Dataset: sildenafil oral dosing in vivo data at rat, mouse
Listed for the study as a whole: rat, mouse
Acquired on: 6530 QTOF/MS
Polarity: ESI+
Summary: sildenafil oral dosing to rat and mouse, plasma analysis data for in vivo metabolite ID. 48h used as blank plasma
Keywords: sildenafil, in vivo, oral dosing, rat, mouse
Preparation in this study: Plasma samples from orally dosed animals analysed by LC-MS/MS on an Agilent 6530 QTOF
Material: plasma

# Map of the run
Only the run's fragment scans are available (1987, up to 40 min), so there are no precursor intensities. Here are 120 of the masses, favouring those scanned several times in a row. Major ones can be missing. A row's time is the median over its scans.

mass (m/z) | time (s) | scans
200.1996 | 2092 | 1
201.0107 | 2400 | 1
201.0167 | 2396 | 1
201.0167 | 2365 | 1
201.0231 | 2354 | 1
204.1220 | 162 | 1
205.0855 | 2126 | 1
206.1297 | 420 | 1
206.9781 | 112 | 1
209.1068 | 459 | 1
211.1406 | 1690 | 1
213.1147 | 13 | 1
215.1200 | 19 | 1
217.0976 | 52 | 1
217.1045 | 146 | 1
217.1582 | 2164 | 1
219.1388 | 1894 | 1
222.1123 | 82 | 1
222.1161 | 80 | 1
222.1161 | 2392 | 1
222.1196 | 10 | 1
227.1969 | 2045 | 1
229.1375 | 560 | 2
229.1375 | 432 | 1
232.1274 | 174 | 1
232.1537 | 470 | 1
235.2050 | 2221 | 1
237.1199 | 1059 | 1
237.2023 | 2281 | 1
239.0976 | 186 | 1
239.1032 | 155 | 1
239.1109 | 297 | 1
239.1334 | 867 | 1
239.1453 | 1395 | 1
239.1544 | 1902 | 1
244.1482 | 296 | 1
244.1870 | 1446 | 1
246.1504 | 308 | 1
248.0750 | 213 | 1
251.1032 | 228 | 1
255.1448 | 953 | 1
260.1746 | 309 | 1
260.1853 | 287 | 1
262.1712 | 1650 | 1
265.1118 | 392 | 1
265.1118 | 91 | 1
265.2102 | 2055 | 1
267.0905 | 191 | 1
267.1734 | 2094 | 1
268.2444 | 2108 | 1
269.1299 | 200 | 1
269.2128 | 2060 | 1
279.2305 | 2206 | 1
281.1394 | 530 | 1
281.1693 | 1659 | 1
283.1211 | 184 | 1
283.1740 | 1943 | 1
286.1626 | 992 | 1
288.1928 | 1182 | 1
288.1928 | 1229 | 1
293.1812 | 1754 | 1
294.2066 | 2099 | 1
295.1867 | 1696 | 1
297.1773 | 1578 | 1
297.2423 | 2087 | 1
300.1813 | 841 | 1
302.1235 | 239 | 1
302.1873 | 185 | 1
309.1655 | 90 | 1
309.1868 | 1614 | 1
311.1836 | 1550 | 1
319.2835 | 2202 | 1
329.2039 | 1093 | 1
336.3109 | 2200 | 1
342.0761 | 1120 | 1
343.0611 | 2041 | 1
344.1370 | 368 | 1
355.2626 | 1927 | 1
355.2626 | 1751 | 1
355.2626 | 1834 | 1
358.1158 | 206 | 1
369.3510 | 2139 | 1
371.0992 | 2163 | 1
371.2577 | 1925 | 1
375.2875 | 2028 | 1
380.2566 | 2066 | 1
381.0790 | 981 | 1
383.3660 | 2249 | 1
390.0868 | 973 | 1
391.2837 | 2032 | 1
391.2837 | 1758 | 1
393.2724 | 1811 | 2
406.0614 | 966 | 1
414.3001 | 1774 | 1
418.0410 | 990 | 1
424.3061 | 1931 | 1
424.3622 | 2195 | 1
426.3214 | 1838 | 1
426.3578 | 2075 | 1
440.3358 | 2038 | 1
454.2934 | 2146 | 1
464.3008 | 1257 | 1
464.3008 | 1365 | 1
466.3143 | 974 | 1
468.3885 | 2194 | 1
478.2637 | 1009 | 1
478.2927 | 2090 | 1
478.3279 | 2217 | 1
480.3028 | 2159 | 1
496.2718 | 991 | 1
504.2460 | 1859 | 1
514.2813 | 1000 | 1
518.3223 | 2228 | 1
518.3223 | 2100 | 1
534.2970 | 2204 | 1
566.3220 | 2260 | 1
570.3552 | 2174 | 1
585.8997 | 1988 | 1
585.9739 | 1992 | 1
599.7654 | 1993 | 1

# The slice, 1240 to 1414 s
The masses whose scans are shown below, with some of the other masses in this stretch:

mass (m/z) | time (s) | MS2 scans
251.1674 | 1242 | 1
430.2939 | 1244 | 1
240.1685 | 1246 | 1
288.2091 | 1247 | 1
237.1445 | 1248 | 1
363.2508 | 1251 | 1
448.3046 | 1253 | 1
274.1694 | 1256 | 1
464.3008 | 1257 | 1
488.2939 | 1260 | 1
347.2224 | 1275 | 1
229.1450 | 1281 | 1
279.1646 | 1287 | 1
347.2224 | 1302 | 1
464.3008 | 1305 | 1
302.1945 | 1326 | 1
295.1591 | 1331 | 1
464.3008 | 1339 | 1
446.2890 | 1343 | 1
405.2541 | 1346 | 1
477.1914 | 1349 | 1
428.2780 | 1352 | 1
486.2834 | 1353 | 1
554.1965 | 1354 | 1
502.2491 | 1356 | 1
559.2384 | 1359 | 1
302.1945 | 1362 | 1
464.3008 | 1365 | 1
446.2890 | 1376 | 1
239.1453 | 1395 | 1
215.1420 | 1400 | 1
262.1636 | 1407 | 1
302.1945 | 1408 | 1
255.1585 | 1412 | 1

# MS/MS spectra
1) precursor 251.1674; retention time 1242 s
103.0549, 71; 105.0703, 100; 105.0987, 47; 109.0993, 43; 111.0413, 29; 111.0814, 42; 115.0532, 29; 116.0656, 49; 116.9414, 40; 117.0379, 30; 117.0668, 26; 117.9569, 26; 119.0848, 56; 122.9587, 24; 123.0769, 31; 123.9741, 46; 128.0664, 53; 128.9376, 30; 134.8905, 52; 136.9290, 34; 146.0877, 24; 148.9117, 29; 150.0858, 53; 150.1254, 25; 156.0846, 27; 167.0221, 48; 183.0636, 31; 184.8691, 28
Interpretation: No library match. Formula candidates: C12H27O3S+, score 0.11.

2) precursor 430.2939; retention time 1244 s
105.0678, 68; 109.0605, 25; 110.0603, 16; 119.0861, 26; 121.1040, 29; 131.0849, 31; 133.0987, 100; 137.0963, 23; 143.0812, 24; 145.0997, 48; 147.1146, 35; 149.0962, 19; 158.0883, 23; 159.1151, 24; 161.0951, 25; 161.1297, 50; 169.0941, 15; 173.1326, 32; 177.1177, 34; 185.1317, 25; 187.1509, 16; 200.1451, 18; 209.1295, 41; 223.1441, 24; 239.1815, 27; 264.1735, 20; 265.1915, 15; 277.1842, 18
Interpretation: Best ion formula, uncertain: C26H40NO4+. Much of the strong signal is not assigned to this ion.

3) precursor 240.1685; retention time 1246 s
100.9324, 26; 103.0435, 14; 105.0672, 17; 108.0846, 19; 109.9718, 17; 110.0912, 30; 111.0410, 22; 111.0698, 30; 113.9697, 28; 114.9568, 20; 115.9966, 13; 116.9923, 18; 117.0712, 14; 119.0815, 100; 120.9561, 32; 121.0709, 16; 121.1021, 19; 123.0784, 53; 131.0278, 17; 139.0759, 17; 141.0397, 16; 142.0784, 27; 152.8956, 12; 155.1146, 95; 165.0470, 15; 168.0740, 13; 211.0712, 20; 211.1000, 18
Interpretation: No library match. No confident formula.

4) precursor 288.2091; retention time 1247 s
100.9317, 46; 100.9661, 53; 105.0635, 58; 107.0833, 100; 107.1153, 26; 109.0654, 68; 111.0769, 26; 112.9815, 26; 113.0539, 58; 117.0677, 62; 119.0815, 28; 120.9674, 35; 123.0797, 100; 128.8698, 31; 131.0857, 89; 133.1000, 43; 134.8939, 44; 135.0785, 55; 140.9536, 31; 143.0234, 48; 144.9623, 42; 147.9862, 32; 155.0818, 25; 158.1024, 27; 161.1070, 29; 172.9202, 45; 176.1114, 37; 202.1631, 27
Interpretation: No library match. No confident formula. Low-mass fragments fit 131.0857 C10H11+, 109.0654 C7H9O+.

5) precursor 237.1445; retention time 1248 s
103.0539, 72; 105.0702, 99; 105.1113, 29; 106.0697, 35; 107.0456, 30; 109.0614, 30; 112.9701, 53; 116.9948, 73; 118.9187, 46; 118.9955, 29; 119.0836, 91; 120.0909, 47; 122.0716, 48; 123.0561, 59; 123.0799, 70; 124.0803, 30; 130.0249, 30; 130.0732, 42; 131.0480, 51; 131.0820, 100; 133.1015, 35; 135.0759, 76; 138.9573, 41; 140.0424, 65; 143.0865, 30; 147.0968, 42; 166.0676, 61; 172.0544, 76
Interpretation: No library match. No confident formula.

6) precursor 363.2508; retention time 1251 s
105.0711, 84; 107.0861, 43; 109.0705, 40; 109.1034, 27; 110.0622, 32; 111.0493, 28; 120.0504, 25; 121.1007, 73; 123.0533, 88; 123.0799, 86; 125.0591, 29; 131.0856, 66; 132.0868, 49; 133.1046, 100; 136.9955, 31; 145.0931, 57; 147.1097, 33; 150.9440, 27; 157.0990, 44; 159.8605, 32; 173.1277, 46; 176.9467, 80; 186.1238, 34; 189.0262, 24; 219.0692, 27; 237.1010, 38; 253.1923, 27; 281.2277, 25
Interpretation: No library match. No confident formula. Low-mass fragments fit 131.0856 C10H11+, 121.1007 C9H13+, 107.0861 C8H11+.

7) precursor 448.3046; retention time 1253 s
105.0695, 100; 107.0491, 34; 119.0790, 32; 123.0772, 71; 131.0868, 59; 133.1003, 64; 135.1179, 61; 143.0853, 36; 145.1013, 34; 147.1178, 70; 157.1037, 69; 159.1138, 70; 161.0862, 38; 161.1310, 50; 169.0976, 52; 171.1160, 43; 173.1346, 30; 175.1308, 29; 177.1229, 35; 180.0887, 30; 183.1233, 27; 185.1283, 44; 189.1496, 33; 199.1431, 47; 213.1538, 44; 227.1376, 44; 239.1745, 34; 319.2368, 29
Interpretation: The ion is C26H42NO5+. Much of the strong signal is not assigned to this ion.

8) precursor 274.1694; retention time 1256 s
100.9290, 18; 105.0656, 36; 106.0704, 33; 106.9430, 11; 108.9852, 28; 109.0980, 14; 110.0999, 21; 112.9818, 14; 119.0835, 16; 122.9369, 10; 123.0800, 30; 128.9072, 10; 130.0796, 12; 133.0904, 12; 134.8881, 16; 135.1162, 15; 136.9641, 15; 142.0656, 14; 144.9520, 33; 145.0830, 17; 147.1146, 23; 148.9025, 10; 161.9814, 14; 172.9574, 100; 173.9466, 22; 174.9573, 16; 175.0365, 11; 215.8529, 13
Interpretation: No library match. No confident formula. Low-mass fragments fit 135.1162 C10H15+.

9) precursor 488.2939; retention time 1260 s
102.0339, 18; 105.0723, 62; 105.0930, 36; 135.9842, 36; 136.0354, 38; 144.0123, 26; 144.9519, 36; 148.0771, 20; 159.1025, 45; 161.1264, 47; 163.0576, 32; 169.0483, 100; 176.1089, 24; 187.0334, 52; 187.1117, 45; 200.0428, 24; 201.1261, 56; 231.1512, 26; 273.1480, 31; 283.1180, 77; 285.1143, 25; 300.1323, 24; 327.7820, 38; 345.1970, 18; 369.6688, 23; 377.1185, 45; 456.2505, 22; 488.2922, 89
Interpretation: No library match. No confident formula. Low-mass fragments fit 102.0339 C7H4N+.

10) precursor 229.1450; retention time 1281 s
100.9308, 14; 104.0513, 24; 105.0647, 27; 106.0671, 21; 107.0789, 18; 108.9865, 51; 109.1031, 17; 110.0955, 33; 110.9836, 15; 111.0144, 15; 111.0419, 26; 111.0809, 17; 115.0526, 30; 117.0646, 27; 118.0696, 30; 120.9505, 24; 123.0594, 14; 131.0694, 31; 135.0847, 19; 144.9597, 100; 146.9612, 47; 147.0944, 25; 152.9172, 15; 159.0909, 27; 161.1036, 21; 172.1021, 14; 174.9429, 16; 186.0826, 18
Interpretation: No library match. No confident formula. Low-mass fragments fit 159.0909 C10H11N2+, 111.0809 C7H11O+, 110.0955 C7H12N+.

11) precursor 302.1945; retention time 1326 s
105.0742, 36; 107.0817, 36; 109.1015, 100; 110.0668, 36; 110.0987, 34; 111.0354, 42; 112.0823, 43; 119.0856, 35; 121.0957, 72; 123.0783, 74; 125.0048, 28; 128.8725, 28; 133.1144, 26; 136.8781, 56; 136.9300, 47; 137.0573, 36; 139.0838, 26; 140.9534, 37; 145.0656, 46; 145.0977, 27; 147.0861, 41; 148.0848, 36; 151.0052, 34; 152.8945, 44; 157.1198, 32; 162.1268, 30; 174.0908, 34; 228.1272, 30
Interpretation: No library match. No confident formula. Low-mass fragments fit 162.1268 C11H16N+, 119.0856 C9H11+, 109.1015 C8H13+.

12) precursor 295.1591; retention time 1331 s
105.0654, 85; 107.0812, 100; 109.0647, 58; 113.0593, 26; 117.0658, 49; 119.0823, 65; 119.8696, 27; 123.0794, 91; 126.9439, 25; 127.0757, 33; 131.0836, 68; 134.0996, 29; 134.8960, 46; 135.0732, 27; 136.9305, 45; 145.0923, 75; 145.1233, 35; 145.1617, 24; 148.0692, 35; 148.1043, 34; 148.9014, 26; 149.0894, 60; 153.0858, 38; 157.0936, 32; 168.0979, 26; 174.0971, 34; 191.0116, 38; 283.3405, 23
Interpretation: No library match. No confident formula. Low-mass fragments fit 107.0812 C3H11N2O2+, 105.0654 C3H9N2O2+.

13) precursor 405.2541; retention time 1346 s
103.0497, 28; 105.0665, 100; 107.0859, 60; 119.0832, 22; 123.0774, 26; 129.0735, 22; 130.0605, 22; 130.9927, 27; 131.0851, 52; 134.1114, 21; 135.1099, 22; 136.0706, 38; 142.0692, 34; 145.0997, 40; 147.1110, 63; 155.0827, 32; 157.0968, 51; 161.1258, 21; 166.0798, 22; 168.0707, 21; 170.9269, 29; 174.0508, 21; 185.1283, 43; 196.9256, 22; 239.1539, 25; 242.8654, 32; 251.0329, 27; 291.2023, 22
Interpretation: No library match. No confident formula. Low-mass fragments fit 157.0968 C7H13N2O2+, 131.0851 C10H11+, 107.0859 C8H11+, 103.0497 C3H7N2O2+.

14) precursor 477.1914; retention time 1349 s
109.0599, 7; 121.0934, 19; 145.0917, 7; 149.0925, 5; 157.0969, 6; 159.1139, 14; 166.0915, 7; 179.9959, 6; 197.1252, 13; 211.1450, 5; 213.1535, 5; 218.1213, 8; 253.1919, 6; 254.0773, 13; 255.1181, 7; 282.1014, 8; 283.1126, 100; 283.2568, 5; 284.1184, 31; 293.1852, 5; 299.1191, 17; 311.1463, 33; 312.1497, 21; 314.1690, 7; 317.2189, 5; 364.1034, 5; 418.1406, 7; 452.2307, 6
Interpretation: Best ion formula, uncertain: C21H29N6O5S+. This scan alone may not settle the call. Confidence 0.65.
Fragment ions: 109.0599 C2H9N2O3+; 149.0925 C5H13N2O3+; 157.0969 C7H13N2O2+; 179.9959 C4H6NO5S+; 218.1213 C10H20NO2S+; 253.1919 C14H25N2O2+; 254.0773 C10H12N3O5+; 255.1181 C9H15N6O3+; 283.1126 C16H17N3S+•; 293.1852 C16H25N2O3+ (loss of C5H4N4O2S)

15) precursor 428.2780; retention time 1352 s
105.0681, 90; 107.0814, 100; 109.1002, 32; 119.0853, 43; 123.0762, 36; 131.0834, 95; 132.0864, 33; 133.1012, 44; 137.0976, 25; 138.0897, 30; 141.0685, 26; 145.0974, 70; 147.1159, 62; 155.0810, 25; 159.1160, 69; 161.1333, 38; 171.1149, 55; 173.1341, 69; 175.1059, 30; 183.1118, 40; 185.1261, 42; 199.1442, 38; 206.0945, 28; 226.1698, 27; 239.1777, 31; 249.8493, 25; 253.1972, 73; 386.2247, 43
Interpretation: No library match. No confident formula. Low-mass fragments fit 159.1160 C12H15+, 147.1159 C11H15+, 133.1012 C10H13+, 119.0853 C9H11+, 109.1002 C8H13+, 107.0814 C3H11N2O2+.

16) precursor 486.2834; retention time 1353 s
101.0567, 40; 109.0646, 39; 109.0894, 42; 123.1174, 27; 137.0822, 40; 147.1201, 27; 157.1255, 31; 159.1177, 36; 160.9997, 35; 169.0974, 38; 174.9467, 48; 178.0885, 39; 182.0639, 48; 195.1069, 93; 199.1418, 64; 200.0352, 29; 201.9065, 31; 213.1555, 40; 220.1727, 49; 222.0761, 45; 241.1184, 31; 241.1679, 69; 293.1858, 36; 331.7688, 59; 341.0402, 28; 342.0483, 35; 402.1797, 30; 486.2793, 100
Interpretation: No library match. No confident formula. Low-mass fragments fit 123.1174 C9H15+, 109.0646 C7H9O+.

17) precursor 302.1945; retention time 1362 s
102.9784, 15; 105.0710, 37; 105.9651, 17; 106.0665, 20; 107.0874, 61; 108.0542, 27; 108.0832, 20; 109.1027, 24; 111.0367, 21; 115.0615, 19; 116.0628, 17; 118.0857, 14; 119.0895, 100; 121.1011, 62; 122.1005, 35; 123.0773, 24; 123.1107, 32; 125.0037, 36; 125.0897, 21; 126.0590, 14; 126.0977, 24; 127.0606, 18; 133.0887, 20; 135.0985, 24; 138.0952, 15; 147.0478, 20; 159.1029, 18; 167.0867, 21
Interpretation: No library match. No confident formula. Low-mass fragments fit 121.1011 C9H13+, 118.0857 C5H12NO2+.

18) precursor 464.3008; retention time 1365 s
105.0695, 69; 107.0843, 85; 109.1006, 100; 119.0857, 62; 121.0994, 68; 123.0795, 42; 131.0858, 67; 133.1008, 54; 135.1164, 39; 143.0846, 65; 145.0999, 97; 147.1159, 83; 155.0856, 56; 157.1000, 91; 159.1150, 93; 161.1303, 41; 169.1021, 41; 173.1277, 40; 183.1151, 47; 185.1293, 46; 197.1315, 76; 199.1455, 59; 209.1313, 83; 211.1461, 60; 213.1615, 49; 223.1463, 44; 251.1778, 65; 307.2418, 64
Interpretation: The ion is C26H42NO6+. Confidence 1.00. Class: Steroids and steroid derivatives.
Fragment ions: 105.0695 C8H9+; 109.1006 C8H13+; 119.0857 C9H11+; 131.0858 C10H11+; 133.1008 C10H13+; 135.1164 C10H15+; 143.0846 C11H11+; 145.0999 C11H13+; 147.1159 C11H15+; 155.0856 C12H11+; 157.1000 C12H13+; 197.1315 C15H17+; 209.1313 C16H17+; 223.1463 C17H19+; 251.1778 C19H23+; 307.2418 C23H31+

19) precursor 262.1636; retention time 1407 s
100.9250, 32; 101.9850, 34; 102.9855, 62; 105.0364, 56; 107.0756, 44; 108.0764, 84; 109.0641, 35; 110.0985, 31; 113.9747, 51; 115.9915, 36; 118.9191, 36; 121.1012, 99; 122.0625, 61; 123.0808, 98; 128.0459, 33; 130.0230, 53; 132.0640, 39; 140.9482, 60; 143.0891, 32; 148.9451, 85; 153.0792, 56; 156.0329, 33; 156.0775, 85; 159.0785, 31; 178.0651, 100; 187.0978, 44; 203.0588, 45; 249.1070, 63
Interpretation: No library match. No confident formula. Low-mass fragments fit 121.1012 C9H13+.

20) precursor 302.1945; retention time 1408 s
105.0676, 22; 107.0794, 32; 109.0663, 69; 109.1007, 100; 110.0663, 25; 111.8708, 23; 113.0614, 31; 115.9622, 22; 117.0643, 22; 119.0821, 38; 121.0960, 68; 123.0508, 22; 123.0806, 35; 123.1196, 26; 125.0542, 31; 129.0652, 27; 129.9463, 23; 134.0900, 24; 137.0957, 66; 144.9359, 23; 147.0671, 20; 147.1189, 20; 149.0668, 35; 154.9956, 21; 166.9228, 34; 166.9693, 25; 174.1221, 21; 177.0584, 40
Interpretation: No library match. No confident formula. Low-mass fragments fit 121.0960 C4H13N2O2+, 109.1007 C8H13+.

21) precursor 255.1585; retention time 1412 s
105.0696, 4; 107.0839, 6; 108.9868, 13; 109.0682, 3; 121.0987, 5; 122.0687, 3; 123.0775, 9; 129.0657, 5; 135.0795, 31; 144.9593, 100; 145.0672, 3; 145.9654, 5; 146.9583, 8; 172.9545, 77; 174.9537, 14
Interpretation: Best ion formula, uncertain: C14H23O4+. The call may need more than this one scan. Much of the strong signal is not assigned to this ion.

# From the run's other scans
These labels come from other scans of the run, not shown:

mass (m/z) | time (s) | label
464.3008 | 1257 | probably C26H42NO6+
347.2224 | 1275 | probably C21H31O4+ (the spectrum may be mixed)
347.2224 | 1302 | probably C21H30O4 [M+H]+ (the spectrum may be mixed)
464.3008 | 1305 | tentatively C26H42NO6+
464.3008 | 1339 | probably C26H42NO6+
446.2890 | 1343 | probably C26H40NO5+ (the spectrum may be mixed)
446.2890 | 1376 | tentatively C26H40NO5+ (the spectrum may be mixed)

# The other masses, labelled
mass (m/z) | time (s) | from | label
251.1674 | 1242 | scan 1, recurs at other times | unknown (perhaps background, or a peak's tail)
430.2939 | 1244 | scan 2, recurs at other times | tentatively C26H40NO4+ (the spectrum may be mixed) (perhaps background, or a peak's tail)
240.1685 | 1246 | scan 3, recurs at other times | unknown (perhaps background, or a peak's tail)
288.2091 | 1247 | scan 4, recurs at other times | unknown (perhaps background, or a peak's tail)
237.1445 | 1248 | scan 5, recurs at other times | unknown (perhaps background, or a peak's tail)
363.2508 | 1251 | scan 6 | unknown
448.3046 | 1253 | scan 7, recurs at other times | probably C26H42NO5+ (the spectrum may be mixed) (perhaps background, or a peak's tail)
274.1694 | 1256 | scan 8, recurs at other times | unknown (perhaps background, or a peak's tail)
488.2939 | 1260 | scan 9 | unknown
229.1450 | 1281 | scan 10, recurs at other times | unknown (perhaps background, or a peak's tail)
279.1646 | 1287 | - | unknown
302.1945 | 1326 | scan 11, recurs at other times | unknown (perhaps background, or a peak's tail)
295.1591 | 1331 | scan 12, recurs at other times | unknown (perhaps background, or a peak's tail)
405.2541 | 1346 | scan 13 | unknown
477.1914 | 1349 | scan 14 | tentatively C21H29N6O5S+
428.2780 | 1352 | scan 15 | unknown
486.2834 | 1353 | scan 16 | unknown
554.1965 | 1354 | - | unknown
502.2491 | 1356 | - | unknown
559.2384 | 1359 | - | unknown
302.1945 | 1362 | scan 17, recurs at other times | unknown (perhaps background, or a peak's tail)
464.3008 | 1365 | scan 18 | C26H42NO6+
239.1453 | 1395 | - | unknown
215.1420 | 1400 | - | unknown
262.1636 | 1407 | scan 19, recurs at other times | unknown (perhaps background, or a peak's tail)
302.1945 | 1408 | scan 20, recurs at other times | unknown (perhaps background, or a peak's tail)
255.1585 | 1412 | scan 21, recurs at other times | tentatively C14H23O4+ (the spectrum may be mixed) (perhaps background, or a peak's tail)